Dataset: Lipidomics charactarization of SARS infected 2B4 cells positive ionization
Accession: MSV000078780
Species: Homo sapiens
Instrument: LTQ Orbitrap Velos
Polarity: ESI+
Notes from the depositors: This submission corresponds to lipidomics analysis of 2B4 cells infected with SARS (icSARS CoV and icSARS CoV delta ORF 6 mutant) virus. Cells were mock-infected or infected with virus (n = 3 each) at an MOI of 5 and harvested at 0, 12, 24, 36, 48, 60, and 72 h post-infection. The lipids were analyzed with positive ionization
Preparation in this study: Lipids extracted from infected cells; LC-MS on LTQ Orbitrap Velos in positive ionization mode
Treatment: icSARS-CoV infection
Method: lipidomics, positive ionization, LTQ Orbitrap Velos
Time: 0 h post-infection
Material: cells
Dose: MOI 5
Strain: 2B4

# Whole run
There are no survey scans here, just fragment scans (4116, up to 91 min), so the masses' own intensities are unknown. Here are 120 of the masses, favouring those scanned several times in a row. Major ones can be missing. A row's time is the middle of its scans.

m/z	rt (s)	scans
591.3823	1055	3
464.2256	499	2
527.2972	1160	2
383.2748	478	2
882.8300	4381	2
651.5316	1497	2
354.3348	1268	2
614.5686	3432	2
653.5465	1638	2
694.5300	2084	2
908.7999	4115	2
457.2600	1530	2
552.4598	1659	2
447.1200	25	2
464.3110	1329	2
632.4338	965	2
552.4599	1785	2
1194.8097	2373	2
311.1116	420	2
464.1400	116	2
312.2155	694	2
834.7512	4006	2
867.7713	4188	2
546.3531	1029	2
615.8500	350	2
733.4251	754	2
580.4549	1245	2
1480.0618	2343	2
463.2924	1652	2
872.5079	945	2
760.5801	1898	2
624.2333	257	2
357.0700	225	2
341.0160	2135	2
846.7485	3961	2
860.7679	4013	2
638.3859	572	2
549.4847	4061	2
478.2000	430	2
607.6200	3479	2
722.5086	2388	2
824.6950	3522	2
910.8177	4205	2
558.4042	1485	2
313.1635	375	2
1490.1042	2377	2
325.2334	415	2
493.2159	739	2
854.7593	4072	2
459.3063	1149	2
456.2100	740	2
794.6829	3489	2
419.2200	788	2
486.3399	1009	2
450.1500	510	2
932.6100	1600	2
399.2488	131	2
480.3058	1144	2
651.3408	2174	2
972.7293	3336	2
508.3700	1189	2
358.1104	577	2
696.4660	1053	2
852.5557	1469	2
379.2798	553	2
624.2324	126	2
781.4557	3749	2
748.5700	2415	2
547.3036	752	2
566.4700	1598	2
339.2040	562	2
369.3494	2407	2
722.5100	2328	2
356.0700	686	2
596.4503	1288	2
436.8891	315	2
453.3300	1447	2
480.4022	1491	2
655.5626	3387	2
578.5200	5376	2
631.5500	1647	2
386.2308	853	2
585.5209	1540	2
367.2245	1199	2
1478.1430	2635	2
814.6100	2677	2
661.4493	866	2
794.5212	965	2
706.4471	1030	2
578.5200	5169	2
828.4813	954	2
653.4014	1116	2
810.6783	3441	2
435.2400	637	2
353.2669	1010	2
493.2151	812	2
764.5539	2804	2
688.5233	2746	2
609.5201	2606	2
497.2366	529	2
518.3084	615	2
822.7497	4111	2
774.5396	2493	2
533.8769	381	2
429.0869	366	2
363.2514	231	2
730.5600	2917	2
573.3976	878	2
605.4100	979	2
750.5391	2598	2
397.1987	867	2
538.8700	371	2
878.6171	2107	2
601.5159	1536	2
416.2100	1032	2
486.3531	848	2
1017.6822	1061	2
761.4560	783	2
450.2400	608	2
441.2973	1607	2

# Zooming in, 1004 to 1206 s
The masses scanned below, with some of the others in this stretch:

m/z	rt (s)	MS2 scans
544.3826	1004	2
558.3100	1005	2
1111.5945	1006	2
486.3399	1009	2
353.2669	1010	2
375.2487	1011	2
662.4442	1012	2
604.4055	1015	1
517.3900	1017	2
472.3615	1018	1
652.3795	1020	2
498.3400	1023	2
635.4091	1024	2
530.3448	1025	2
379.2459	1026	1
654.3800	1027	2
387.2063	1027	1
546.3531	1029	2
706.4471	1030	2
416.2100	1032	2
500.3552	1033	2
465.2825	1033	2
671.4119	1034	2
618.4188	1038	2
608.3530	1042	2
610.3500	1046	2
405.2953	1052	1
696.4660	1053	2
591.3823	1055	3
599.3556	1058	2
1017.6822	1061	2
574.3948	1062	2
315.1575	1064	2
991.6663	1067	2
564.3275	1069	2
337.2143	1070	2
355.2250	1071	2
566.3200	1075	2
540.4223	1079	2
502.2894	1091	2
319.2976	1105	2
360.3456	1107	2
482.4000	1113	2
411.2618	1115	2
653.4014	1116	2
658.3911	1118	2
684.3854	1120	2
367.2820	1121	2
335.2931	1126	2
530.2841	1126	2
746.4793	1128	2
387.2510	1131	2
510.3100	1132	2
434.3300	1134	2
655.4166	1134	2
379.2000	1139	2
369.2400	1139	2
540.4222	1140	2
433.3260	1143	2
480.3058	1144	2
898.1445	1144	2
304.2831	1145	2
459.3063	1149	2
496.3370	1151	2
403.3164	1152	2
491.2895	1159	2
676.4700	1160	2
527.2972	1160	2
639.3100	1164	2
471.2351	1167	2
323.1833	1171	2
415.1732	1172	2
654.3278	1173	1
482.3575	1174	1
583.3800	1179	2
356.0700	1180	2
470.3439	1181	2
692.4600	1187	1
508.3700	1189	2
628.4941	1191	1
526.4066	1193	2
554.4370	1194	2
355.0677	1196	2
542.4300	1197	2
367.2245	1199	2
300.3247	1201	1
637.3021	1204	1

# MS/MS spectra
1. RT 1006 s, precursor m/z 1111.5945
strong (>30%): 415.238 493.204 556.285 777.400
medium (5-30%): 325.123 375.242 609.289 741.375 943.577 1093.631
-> Ion formula probably C56H93N2O16P2+. Another ion of the same compound would help confirm this.

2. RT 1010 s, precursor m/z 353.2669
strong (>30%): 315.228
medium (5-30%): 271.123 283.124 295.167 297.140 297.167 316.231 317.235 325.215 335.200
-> Ion formula probably C21H37O4+. Another ion of the same compound would help confirm this.

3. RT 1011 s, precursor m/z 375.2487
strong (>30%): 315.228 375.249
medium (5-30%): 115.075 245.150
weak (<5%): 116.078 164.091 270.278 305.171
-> Ion C21H36NaO4+, likely [M+Na]+ of C21H36O4; structure open. Another ion of the same compound would help confirm this.
Annotated peaks:
  m/z 115.075 C6H11O2+
  m/z 245.150 C14H22NaO2+
  m/z 305.171 C16H26NaO4+ (loss of C5H10)
  m/z 315.228 C19H32NaO2+ (loss of C2H4O2)
  m/z 375.249 precursor

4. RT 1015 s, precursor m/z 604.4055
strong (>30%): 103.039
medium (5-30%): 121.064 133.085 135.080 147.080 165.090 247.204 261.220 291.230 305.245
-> Tentatively CCCCCCCCCc1ccc(OCCOCCOCCOCCOCCOCCOCCOCC(=O)O)cc1 or a related isomer (C31H54O10, [M+NH4]+).
Possible structures for C31H54O10 [M+NH4]+ (probability):
  CCCCCCCCCc1ccc(OCCOCCOCCOCCOCCOCCOCCOCC(=O)O)cc1 38%
  CCC(C)CCC(CC)c1ccc(OCCOCCOCCOCCOCCOCCOCCOCC(=O)O)cc1 6%
  something else 56%
Annotated peaks:
  m/z 103.039 C4H7O3+
  m/z 121.064 C8H9O+
  m/z 133.085 C6H13O3+
  m/z 135.080 C9H11O+
  m/z 147.080 C10H11O+
  m/z 165.090 C10H13O2+
  m/z 247.204 C17H27O+
  m/z 261.220 C18H29O+
  m/z 291.230 C19H31O2+
  m/z 305.245 C20H33O2+

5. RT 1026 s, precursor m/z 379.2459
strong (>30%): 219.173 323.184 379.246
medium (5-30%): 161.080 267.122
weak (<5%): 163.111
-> Ion formula probably C22H35O5+.
Annotated peaks:
  m/z 161.080 C7H13O4+
  m/z 163.111 C11H15O+
  m/z 219.173 C15H23O+
  m/z 267.122 C14H19O5+
  m/z 323.184 C18H27O5+ (loss of C4H8)
  m/z 379.246 precursor

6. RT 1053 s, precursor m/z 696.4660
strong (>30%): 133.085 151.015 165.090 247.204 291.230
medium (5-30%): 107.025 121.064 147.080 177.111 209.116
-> Ion formula probably C38H66NO10+.
Possible structures for C38H62O10 [M+NH4]+ (probability):
  CCCCCCCCc1ccc(OCCOCCOCCOCCOCCOCCOCCOCCOCCOc2ccccc2)cc1 15%
  something else 85%
Annotated peaks:
  m/z 121.064 C8H9O+
  m/z 147.080 C10H11O+
  m/z 165.090 C10H13O2+
  m/z 209.116 C12H17O3+
  m/z 247.204 C17H27O+
  m/z 291.230 C19H31O2+

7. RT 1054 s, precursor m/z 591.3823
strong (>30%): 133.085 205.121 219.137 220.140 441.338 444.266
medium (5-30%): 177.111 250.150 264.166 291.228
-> Fragments with one fitting formula: 133.085 C6H13O3+. No confident formula. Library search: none.

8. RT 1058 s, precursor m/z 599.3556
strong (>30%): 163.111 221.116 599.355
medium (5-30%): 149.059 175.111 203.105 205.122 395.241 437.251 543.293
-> Losses from the precursor: C4H8 to 543.293. Tentative formulas, best first: C35H51O8+, score 0.79. The first would be C35H50O8 as [M+H]+. Under C35H51O8+: peaks explained: 543.293 C31H43O8+, 437.251 C24H37O7+, 395.241 C22H35O6+, 221.116 C13H17O3+, 205.122 C13H17O2+, 203.105 C13H15O2+, 175.111 C12H15O+, 163.111 C11H15O+, 149.059 C9H9O2+. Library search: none.

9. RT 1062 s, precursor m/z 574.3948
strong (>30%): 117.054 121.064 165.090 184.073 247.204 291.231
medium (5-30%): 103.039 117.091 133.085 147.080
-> Fragments with one fitting formula: 133.085 C6H13O3+, 121.064 C8H9O+, 117.091 C6H13O2+, 117.054 C5H9O3+, 103.039 C4H7O3+. Tentative formulas, best first: C30H56NO9+, score 0.08. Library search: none.

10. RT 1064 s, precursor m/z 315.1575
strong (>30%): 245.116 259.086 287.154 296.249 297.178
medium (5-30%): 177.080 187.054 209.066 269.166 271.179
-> Ion formula probably C19H23O4+. A better scan would help confirm this.

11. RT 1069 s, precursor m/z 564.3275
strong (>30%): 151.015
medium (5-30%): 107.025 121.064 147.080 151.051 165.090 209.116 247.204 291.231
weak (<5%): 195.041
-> Tentative formulas, best first: C27H51NO9P+, score 0.79. The first would be C27H50NO9P as [M+H]+. Under C27H51NO9P+: fragment formulas: 291.231 C19H31O2+, 247.204 C17H27O+, 209.116 C12H17O3+, 195.041 C6H12O5P+, 165.090 C10H13O2+, 151.051 C5H12O3P+, 151.015 C4H8O4P+, 147.080 C10H11O+, 121.064 C8H9O+. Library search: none.

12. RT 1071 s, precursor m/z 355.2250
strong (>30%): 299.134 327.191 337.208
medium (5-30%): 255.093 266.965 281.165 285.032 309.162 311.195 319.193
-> Ion formula probably C23H31O3+. A better scan would help confirm this. Much of the strong signal is not assigned to this ion.

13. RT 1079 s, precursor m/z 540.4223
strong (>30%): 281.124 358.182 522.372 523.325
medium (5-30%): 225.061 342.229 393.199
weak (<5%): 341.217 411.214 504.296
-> The ion is C31H58NO6+. A better scan would help confirm this. Much of the strong signal is not assigned to this ion.

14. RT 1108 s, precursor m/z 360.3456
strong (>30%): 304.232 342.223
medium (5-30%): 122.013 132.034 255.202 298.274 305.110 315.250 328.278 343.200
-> Ion formula probably C21H46NO3+. Much of the strong signal is not assigned to this ion.

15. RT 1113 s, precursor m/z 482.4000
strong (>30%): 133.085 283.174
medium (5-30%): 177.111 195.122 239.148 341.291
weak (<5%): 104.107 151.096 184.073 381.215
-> Ion formula probably C25H56NO7+. A better scan would help confirm this.
Possible structures for C25H52O7 [M+NH4]+ (probability):
  CCCCCCCCCCCCCOCCOCCOCCOCCOCCOCCO 15%
  CCCCCCCCCCCC(C)OCCOCCOCCOCCOCCOCCO (in silico) 5%
  something else 80%
Annotated peaks:
  m/z 195.122 C8H19O5+
  m/z 239.148 C10H23O6+
  m/z 283.174 C12H27O7+

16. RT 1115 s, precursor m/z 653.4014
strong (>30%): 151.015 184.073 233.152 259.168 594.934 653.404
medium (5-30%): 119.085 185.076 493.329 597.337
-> Fragments with one fitting formula: 119.085 C9H11+. No confident formula. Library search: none.

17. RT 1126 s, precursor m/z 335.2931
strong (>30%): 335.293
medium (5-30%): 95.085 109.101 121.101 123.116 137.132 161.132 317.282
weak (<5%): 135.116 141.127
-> Ion C22H39O2+, likely [M+H]+ of C22H38O2; structure open. Class: Fatty Acyls.
Annotated peaks:
  m/z 95.085 C7H11+
  m/z 109.101 C8H13+
  m/z 121.101 C9H13+
  m/z 123.116 C9H15+
  m/z 135.116 C10H15+
  m/z 137.132 C10H17+
  m/z 141.127 C9H17O+
  m/z 161.132 C12H17+
  m/z 317.282 C22H37O+ (loss of H2O)
  m/z 335.293 precursor

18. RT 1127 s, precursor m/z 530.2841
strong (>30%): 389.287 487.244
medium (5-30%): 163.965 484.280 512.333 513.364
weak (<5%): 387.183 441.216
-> The ion is C24H46NNaO8P+. A better scan would help confirm this.

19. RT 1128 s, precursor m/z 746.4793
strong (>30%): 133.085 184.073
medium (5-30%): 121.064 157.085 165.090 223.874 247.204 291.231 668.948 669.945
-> Fragments with one fitting formula: 157.085 C8H13O3+, 133.085 C6H13O3+. Tentative formulas, best first: C42H68NO10+, score 0.42. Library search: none.

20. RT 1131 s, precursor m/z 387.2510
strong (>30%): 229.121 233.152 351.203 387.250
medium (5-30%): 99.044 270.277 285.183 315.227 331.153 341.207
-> Ion formula probably C24H35O4+.
Annotated peaks:
  m/z 99.044 C5H7O2+
  m/z 229.121 C15H17O2+
  m/z 233.152 C15H21O2+
  m/z 285.183 C19H25O2+
  m/z 387.250 precursor

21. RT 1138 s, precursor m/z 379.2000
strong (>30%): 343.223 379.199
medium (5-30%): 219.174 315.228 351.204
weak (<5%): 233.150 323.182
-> Ion formula probably C20H33ClNaO3+.
Annotated peaks:
  m/z 219.174 C15H23O+
  m/z 315.228 C19H32NaO2+ (loss of CHClO)
  m/z 343.223 C20H32NaO3+ (loss of HCl)
  m/z 351.204 C19H33ClNaO2+ (loss of CO)
  m/z 379.199 precursor

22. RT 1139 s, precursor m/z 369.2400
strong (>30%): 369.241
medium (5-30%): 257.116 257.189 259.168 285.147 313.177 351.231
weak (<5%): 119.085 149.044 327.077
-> The ion is C24H33O3+.
Annotated peaks:
  m/z 119.085 C9H11+
  m/z 257.116 C16H17O3+
  m/z 257.189 C18H25O+
  m/z 259.168 C17H23O2+
  m/z 285.147 C18H21O3+ (loss of C6H12)
  m/z 313.177 C20H25O3+ (loss of C4H8)
  m/z 351.231 C24H31O2+ (loss of H2O)
  m/z 369.241 precursor

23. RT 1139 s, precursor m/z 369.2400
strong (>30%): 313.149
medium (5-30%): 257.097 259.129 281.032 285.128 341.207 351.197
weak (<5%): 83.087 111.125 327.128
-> The ion is C24H33O3+. A better scan would help confirm this. Much of the strong signal is not assigned to this ion.

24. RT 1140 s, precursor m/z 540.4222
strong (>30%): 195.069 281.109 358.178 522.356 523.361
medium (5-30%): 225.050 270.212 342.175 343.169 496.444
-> Ion formula probably C31H58NO6+. A better scan would help confirm this. Much of the strong signal is not assigned to this ion.

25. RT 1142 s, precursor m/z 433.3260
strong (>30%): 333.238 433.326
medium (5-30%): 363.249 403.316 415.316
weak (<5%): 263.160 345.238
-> Losses from the precursor: H2O to 415.316, CH2O to 403.316. Tentative formulas, best first: C22H45N2O6+, score 0.53; C25H46NaO4+, score 0.27. The first would be C22H44N2O6 as [M+H]+. Under C22H45N2O6+: assigned ions: 415.316 C22H43N2O5+, 403.316 C21H43N2O5+, 363.249 C17H35N2O6+, 333.238 C16H33N2O5+, 263.160 C11H23N2O5+. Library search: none.

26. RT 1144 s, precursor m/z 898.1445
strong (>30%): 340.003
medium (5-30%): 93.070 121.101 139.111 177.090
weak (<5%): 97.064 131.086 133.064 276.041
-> Fragments with one fitting formula: 139.111 C9H15O+, 121.101 C9H13+, 93.070 C7H9+. No confident formula. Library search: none.

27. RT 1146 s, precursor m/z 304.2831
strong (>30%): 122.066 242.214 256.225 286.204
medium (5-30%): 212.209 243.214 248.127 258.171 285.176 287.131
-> Ion formula probably C17H38NO3+. Much of the strong signal is not assigned to this ion.

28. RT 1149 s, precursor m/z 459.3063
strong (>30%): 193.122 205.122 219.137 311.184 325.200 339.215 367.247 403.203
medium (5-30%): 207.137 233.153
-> Tentative formulas, best first: C28H43O5+, score 0.56. Under C28H43O5+: peaks explained: 367.247 C21H35O5+, 339.215 C19H31O5+, 325.200 C18H29O5+, 311.184 C17H27O5+, 233.153 C15H21O2+, 219.137 C14H19O2+, 207.137 C13H19O2+, 205.122 C13H17O2+, 193.122 C12H17O2+. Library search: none.

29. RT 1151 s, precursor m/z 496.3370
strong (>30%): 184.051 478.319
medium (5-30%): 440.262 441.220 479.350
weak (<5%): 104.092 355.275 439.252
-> The ion is C24H51NO7P+. A better scan would help confirm this.

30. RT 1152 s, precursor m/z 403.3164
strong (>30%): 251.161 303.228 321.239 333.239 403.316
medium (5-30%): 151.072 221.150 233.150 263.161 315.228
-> No confident formula. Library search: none.

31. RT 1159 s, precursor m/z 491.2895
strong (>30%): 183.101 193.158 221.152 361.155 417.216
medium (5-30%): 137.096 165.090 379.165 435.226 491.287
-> Losses from the precursor: C4H8 to 435.226. Fragments with one fitting formula: 137.096 C9H13O+. No confident formula. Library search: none.

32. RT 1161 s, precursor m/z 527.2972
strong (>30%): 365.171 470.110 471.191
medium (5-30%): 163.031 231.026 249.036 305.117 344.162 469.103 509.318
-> Ion formula probably C31H43O7+. A better scan would help confirm this. Much of the strong signal is not assigned to this ion.

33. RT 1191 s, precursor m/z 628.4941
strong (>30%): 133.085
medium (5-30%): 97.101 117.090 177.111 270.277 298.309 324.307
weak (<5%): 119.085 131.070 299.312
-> The ion is C32H70NO10+. Class: Organooxygen compounds.
Annotated peaks:
  m/z 97.101 C7H13+
  m/z 117.090 C6H13O2+
  m/z 119.085 C9H11+
  m/z 131.070 C6H11O3+
  m/z 133.085 C6H13O3+
  m/z 177.111 C8H17O4+
  m/z 270.277 C17H36NO+
  m/z 298.309 C19H40NO+

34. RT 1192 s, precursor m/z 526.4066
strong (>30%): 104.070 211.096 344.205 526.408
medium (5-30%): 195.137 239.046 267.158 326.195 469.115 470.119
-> Fragments with one fitting formula: 104.070 C4H10NO2+. Tentative formulas, best first: C30H56NO6+, score 0.32. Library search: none.

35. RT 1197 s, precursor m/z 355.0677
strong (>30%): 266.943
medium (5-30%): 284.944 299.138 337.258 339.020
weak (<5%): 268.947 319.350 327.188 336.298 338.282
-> Reads as siloxane background ion. A better scan would help confirm this.

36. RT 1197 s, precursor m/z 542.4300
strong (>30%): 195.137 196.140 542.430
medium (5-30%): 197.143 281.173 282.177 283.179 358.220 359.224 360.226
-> No confident formula. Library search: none.

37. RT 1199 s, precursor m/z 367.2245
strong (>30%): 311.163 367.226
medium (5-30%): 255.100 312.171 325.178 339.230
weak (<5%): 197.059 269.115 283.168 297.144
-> Ion formula probably C24H31O3+. Another ion of the same compound would help confirm this.
Annotated peaks:
  m/z 255.100 C16H15O3+
  m/z 311.163 C20H23O3+ (loss of C4H8)
  m/z 312.171 C20H24O3+•
  m/z 325.178 C21H25O3+ (loss of C3H6)
  m/z 339.230 C23H31O2+ (loss of CO)
  m/z 367.226 precursor

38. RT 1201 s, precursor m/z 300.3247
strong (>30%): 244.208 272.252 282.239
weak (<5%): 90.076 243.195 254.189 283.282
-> The ion is C19H42NO+. A better scan would help confirm this.

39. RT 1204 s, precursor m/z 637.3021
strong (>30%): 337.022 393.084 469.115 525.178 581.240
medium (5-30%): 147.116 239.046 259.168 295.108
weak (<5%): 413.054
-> Ion C33H51O8P2+, likely [M+H]+ of C33H50O8P2; structure open.
Possible structures for C33H50O8P2 [M+H]+ (probability):
  CC(C)(C)c1ccc(OP2(=O)OCC3(CO2)COP(=O)(Oc2ccc(C(C)(C)C)cc2C(C)(C)C)OC3)c(C(C)(C)C)c1 58%
  something else 42%
Annotated peaks:
  m/z 147.116 C11H15+
  m/z 239.046 C11H12O4P+
  m/z 259.168 C17H23O2+
  m/z 295.108 C15H20O4P+
  m/z 337.022 C11H15O8P2+
  m/z 393.084 C15H23O8P2+
  m/z 413.054 C17H19O8P2+
  m/z 469.115 C21H27O8P2+
  m/z 525.178 C25H35O8P2+
  m/z 581.240 C29H43O8P2+ (loss of C4H8)

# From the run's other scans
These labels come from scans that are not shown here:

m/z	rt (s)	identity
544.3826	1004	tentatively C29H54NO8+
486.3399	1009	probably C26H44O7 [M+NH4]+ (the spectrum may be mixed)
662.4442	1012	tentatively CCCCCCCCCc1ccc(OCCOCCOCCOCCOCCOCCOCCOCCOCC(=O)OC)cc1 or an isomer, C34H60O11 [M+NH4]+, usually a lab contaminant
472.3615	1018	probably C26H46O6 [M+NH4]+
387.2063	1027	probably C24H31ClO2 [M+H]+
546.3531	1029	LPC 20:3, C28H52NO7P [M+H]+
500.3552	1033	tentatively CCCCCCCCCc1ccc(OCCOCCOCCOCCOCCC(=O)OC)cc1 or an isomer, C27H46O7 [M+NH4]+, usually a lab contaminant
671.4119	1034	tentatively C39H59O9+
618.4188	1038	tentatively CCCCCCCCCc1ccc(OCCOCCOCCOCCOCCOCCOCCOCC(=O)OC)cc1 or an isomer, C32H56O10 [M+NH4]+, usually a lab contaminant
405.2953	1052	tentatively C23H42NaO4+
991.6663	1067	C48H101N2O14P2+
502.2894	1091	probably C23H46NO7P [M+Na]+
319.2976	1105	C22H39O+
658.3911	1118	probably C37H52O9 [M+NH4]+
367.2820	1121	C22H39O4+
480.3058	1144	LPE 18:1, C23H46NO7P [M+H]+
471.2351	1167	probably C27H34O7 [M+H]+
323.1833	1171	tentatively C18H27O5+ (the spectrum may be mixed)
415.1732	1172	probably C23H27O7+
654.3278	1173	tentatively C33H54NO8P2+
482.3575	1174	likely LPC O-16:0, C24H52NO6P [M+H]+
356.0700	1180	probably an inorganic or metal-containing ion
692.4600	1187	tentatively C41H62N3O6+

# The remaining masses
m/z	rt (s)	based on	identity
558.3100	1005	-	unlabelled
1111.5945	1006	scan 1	tentatively C56H93N2O16P2+
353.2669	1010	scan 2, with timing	probably [M+H]+ of the molecule that gives 375.2487 (C21H36O4)
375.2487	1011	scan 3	probably C21H36O4 [M+Na]+
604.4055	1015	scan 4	tentatively CCCCCCCCCc1ccc(OCCOCCOCCOCCOCCOCCOCCOCC(=O)O)cc1 or an isomer, C31H54O10 [M+NH4]+, usually a lab contaminant
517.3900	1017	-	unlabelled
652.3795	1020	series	probably a PEG-type polymer or detergent, one of a series with steps of C2H4O
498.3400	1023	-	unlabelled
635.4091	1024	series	probably a PEG-type polymer or detergent, one of a series with steps of C2H4O
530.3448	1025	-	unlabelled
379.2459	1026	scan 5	tentatively C22H35O5+
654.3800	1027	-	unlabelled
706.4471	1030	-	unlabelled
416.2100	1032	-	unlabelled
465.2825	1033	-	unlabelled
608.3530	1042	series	probably a PEG-type polymer or detergent, one of a series with steps of C2H4O
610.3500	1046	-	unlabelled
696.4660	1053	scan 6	tentatively C38H66NO10+
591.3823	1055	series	probably a PEG-type polymer or detergent, one of a series with steps of C2H4O
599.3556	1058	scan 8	unlabelled
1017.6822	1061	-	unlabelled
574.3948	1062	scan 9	unlabelled
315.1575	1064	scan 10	tentatively C19H23O4+
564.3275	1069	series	probably a PEG-type polymer or detergent, one of a series with steps of C2H4O
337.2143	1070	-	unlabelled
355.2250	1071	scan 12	tentatively C23H31O3+ (the spectrum may be mixed)
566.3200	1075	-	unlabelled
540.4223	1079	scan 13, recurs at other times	probably C31H58NO6+ (the spectrum may be mixed) (perhaps background, or a peak's tail)
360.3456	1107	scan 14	tentatively C21H46NO3+ (the spectrum may be mixed)
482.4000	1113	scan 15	tentatively C25H56NO7+
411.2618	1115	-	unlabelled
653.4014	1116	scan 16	unlabelled
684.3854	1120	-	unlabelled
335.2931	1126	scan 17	probably C22H38O2 [M+H]+
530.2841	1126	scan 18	probably C24H46NNaO8P+
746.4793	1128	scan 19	unlabelled
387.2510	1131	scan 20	tentatively C24H35O4+
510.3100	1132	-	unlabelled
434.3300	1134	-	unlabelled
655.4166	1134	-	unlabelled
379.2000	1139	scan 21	tentatively C20H33ClNaO3+
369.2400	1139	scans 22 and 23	C24H33O3+
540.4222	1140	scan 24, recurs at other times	tentatively C31H58NO6+ (the spectrum may be mixed) (perhaps background, or a peak's tail)
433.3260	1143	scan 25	unlabelled
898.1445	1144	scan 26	unlabelled
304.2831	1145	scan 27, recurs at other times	tentatively C17H38NO3+ (the spectrum may be mixed) (perhaps background, or a peak's tail)
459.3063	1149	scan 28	unlabelled
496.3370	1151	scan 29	probably C24H51NO7P+
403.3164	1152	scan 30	unlabelled
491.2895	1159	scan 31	unlabelled
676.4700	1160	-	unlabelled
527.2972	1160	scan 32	tentatively C31H43O7+ (the spectrum may be mixed)
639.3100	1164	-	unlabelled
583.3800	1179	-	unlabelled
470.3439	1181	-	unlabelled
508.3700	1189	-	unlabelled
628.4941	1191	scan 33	C32H70NO10+
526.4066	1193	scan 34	unlabelled
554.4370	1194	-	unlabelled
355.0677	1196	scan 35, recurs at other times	probably a siloxane background ion (perhaps background, or a peak's tail)
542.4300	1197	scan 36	unlabelled
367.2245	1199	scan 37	tentatively C24H31O3+
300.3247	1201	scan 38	probably C19H42NO+
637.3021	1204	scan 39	probably C33H50O8P2 [M+H]+

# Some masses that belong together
- At 1011 s, 2 masses probably come from one molecule, C21H36O4: 375.2487 [M+Na]+ and 353.2669 [M+H]+.